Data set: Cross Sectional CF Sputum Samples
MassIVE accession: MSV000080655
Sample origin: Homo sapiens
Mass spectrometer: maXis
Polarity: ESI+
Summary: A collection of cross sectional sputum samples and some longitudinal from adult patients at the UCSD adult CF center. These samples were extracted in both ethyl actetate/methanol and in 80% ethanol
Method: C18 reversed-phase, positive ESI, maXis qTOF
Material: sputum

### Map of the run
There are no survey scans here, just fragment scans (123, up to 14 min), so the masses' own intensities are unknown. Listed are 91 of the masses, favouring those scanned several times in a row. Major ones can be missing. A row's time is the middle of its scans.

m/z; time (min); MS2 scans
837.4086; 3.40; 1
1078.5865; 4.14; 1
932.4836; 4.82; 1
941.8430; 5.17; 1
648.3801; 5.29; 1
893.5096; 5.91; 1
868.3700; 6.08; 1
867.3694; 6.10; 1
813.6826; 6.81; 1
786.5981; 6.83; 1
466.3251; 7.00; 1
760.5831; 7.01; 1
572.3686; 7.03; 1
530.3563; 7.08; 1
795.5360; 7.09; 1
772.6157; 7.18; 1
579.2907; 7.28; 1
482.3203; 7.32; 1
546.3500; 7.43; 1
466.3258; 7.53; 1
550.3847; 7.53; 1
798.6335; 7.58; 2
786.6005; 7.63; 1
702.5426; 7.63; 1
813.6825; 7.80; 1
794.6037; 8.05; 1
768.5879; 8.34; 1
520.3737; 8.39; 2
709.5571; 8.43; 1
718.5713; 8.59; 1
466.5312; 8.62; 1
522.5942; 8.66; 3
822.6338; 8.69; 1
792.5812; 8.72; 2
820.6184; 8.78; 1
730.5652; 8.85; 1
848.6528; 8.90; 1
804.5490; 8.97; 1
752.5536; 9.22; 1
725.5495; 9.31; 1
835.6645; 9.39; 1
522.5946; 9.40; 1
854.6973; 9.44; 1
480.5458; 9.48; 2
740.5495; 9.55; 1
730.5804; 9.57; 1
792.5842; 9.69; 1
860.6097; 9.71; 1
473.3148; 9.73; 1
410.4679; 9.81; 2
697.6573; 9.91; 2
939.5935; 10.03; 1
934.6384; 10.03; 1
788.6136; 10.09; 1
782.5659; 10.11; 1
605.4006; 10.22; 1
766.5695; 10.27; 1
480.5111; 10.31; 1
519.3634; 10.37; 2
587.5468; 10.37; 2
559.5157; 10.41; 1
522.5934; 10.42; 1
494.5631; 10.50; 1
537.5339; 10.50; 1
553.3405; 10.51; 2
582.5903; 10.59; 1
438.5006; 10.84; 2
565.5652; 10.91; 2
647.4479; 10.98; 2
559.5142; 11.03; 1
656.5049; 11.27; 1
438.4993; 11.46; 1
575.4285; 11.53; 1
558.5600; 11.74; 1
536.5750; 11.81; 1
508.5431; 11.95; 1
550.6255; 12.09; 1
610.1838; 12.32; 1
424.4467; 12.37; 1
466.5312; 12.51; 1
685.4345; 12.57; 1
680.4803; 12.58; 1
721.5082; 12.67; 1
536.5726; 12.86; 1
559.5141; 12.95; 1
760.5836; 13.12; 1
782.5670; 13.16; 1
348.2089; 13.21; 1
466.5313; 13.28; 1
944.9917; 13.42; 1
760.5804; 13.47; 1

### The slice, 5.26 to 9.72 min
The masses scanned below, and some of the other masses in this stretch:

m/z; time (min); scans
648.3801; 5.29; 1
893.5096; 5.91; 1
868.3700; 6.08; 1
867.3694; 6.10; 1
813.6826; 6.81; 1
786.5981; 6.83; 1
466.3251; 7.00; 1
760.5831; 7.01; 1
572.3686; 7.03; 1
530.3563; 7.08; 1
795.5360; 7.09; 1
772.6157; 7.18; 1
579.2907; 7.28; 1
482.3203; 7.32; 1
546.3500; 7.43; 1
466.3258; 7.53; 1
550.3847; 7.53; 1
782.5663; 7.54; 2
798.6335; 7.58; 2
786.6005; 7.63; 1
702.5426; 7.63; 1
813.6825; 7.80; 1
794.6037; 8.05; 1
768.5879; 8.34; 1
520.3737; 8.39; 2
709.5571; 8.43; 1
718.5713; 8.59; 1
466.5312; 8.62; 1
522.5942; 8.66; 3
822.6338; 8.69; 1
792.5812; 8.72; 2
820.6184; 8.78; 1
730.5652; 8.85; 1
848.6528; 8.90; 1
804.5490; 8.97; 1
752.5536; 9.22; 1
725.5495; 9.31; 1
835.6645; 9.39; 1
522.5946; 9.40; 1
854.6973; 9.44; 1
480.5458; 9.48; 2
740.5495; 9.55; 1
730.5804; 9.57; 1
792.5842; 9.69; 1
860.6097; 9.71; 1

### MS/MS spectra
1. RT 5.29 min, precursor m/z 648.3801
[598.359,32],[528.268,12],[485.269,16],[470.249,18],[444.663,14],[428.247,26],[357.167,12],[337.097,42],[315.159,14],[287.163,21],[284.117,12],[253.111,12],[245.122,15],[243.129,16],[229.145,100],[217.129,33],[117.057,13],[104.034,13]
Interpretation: No annotation.

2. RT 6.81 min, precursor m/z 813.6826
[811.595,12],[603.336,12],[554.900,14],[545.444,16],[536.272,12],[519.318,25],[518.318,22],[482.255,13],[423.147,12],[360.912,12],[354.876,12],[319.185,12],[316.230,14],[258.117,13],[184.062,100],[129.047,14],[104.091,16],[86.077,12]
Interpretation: The ion is C47H94N2O6P+. A better scan would help confirm this.

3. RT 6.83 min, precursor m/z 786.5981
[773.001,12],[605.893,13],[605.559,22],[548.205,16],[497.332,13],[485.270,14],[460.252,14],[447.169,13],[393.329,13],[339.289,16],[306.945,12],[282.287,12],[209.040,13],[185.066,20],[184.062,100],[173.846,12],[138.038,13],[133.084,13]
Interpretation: Ion formula probably C44H85NO8P+.

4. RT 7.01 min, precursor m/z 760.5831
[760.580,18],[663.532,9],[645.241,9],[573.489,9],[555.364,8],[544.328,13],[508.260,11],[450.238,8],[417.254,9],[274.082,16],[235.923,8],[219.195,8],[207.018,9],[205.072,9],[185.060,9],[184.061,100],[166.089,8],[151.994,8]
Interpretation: Ion formula probably C42H83NO8P+. Class: Glycerophospholipids.
Fragment ions:
- 185.060: C12H9O2+
- 219.195: C12H27O3+
- 417.254: C25H38O3P+
- 663.532: C37H76O7P+
- 760.580: C42H83NO8P+ (precursor)

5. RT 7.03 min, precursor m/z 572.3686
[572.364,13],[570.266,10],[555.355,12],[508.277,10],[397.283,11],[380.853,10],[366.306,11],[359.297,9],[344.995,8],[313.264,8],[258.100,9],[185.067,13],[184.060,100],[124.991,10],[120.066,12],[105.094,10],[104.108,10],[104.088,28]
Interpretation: Ion formula probably C30H55NO7P+. A better scan would help confirm this.
Fragment ions:
- 104.108: C5H14NO+
- 120.066: C4H10NO3+
- 185.067: C8H11NO4+•

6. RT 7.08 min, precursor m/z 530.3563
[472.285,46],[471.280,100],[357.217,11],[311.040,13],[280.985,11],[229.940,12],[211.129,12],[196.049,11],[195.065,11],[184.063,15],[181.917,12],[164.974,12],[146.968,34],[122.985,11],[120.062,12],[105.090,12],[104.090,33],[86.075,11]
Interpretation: Ion formula probably C26H54NNaO6P+.

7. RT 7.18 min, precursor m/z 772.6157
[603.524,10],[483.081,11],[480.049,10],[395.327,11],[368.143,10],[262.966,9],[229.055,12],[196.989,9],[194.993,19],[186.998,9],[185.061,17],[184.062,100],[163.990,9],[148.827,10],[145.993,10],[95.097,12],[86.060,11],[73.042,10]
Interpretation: Ion formula probably C44H87NO7P+. A better scan would help confirm this.

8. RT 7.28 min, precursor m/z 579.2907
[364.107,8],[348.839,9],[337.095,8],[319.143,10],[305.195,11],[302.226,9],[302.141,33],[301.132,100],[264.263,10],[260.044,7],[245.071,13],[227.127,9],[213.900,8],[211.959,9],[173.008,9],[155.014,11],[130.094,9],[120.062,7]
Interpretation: Ion formula probably C32H44NaO8+. Another ion of the same compound would help confirm this. Some main peaks are unassigned, so the spectrum may be mixed.

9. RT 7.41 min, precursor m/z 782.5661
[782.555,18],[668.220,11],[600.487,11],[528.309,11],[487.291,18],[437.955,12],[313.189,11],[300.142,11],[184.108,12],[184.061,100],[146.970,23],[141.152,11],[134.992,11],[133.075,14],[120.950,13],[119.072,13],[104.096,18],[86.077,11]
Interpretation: The ion is C44H81NO8P+. A better scan would help confirm this.

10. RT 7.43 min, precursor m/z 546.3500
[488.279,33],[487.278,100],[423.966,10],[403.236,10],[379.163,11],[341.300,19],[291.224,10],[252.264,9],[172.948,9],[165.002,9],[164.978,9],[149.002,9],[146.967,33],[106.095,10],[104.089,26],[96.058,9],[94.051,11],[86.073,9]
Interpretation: Ion formula probably C26H54NNaO7P+. A better scan would help confirm this.

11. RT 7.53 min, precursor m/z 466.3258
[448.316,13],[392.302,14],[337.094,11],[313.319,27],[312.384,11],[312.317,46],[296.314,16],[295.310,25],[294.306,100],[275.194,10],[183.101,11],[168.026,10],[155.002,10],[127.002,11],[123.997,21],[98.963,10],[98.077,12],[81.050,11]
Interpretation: Ion formula probably C23H49NO6P+. A better scan would help confirm this.

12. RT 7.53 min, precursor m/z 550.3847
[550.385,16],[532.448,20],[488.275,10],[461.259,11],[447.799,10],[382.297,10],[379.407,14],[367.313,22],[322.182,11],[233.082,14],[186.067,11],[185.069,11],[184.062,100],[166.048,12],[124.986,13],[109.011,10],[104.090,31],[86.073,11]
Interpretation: The ion is C28H57NO7P+. A better scan would help confirm this.

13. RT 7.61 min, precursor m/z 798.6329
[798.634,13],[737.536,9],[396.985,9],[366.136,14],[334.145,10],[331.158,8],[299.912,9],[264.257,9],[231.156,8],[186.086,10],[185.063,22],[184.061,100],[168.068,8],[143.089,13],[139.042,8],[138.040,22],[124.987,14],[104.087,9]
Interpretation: Ion formula probably C46H89NO7P+. A better scan would help confirm this.

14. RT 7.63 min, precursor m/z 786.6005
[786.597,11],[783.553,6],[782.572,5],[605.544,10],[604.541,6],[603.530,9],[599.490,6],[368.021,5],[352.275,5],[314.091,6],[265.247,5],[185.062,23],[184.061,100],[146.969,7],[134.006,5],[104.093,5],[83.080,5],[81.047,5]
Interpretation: Ion formula probably C44H85NO8P+.

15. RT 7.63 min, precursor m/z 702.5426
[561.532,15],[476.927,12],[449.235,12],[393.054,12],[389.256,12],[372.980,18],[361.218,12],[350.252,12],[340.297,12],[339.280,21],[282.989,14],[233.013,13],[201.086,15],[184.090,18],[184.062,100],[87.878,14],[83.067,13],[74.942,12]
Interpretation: Ion formula probably C39H77NO7P+. A better scan would help confirm this.

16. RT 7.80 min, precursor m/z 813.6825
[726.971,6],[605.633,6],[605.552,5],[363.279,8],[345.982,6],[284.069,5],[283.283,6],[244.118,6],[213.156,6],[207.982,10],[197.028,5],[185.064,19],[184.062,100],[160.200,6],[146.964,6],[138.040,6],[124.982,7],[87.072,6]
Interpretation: A weak lead: SM 42:2;O2, C47H93N2O6P, [M+H]+. A better scan would help confirm this.
Fragment ions:
- 605.633: C40H81N2O+

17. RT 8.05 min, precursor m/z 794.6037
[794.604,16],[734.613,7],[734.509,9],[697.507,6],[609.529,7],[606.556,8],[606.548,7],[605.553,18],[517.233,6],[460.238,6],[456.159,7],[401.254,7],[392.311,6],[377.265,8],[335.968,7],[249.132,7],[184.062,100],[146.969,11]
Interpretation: Ion formula probably C46H85NO7P+. A better scan would help confirm this.

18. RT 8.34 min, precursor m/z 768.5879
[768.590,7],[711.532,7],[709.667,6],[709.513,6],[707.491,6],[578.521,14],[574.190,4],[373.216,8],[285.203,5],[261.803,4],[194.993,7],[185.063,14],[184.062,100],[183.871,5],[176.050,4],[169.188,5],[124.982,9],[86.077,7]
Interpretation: Ion formula probably C44H83NO7P+. A better scan would help confirm this.

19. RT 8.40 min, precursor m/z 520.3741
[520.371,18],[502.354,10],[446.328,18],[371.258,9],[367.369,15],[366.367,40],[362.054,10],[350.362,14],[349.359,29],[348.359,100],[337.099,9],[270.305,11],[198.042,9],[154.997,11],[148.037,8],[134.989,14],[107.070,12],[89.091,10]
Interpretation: Ion formula probably C27H55NO6P+. A better scan would help confirm this.

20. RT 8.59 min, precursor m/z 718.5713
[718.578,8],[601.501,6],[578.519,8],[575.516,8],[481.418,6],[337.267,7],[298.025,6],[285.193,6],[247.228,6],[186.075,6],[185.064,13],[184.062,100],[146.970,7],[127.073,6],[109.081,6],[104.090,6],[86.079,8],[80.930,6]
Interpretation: The ion is C40H81NO7P+. A better scan would help confirm this.

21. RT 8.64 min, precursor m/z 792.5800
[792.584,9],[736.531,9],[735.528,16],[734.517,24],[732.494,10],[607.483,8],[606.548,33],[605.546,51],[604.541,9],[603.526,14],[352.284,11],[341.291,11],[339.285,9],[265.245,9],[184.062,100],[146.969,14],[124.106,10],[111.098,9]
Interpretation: Unassigned.

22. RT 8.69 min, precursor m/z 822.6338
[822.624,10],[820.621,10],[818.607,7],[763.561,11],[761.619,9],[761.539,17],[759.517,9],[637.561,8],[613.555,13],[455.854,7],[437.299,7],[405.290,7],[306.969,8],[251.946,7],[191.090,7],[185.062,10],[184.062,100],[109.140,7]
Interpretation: Ion formula probably C48H89NO7P+. A better scan would help confirm this.

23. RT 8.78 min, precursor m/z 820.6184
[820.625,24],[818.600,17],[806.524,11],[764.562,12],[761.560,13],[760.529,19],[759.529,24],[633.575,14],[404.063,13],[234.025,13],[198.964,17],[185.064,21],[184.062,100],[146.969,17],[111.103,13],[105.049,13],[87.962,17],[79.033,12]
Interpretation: Ion formula probably C48H87NO7P+. A better scan would help confirm this.

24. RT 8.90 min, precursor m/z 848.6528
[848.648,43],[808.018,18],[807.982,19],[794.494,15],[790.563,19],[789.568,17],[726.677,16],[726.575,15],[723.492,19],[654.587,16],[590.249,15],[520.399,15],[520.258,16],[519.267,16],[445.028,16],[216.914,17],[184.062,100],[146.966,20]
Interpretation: Ion formula probably C50H91NO7P+. A better scan would help confirm this.

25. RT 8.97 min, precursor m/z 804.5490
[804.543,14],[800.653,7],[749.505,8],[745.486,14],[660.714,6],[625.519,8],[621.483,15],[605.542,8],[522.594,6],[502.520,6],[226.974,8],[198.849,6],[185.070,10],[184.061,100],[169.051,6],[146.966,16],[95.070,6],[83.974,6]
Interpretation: Likely formula C44H80NO8P ([M+Na]+, ion C44H80NNaO8P+). Class: Glycerophospholipids.
Fragment ions:
- 522.594: C36H76N+
- 749.505: C41H75NaO8P+
- 804.543: C44H80NNaO8P+ (precursor)

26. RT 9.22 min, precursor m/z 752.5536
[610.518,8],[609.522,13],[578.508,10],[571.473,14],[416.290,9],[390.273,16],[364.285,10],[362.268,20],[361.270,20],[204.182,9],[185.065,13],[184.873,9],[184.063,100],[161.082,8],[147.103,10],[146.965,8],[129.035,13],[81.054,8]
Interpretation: Ion formula probably C43H79NO7P+. A better scan would help confirm this.

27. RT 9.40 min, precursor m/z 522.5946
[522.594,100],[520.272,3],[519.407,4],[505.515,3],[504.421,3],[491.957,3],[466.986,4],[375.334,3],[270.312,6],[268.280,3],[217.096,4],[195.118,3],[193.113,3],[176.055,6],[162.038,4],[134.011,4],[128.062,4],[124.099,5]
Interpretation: Ion formula probably C36H76N+. A better scan would help confirm this.

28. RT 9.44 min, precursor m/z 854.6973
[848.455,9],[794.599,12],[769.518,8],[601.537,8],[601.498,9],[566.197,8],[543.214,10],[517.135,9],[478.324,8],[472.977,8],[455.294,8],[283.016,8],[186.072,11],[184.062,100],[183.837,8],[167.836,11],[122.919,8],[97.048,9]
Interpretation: Ion formula probably C50H97NO7P+. A better scan would help confirm this.
Fragment ions:
- 601.498: C35H70O5P+

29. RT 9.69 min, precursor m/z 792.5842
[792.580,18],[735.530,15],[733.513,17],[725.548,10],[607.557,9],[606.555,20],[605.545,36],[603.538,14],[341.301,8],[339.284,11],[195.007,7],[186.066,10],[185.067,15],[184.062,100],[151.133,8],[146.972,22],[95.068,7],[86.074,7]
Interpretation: A weak lead: PC O-38:6, C46H82NO7P, [M+H]+. A better scan would help confirm this.
Fragment ions:
- 146.972: C3H2NO4P+•
- 606.555: C35H77NO4P+
- 725.548: C42H78O7P+
- 733.513: C43H74O7P+
- 735.530: C43H76O7P+
- 792.580: C46H83NO7P+ (precursor)

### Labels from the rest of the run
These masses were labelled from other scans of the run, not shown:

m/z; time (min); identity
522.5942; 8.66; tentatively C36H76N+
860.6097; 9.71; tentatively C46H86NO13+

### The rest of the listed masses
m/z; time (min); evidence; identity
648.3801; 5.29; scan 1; unknown
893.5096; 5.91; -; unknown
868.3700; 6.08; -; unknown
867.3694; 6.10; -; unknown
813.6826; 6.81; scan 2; probably C47H94N2O6P+
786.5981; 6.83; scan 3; tentatively C44H85NO8P+
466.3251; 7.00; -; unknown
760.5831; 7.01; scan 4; tentatively C42H83NO8P+
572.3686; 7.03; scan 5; tentatively C30H55NO7P+
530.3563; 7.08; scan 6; tentatively C26H54NNaO6P+
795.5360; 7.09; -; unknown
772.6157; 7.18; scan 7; tentatively C44H87NO7P+
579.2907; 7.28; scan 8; tentatively C32H44NaO8+ (the spectrum may be mixed)
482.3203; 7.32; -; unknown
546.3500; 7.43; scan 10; tentatively C26H54NNaO7P+
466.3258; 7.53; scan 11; tentatively C23H49NO6P+
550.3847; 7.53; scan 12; probably C28H57NO7P+
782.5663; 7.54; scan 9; probably C44H81NO8P+
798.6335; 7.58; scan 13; tentatively C46H89NO7P+
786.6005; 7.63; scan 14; tentatively C44H85NO8P+
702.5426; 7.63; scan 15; tentatively C39H77NO7P+
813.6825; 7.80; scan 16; tentatively SM 42:2;O2, C47H93N2O6P [M+H]+
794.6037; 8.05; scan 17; tentatively C46H85NO7P+
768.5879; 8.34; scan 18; tentatively C44H83NO7P+
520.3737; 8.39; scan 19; tentatively C27H55NO6P+
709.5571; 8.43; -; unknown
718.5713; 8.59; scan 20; probably C40H81NO7P+
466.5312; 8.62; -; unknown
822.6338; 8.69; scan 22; tentatively C48H89NO7P+
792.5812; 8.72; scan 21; unknown
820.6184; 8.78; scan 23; tentatively C48H87NO7P+
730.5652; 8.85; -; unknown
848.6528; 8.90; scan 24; tentatively C50H91NO7P+
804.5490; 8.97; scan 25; probably C44H80NO8P [M+Na]+
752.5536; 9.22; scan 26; tentatively C43H79NO7P+
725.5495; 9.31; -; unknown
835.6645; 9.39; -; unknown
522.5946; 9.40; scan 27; tentatively C36H76N+
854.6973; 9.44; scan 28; tentatively C50H97NO7P+
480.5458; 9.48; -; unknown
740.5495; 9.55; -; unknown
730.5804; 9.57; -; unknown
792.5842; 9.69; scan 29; tentatively PC O-38:6, C46H82NO7P [M+H]+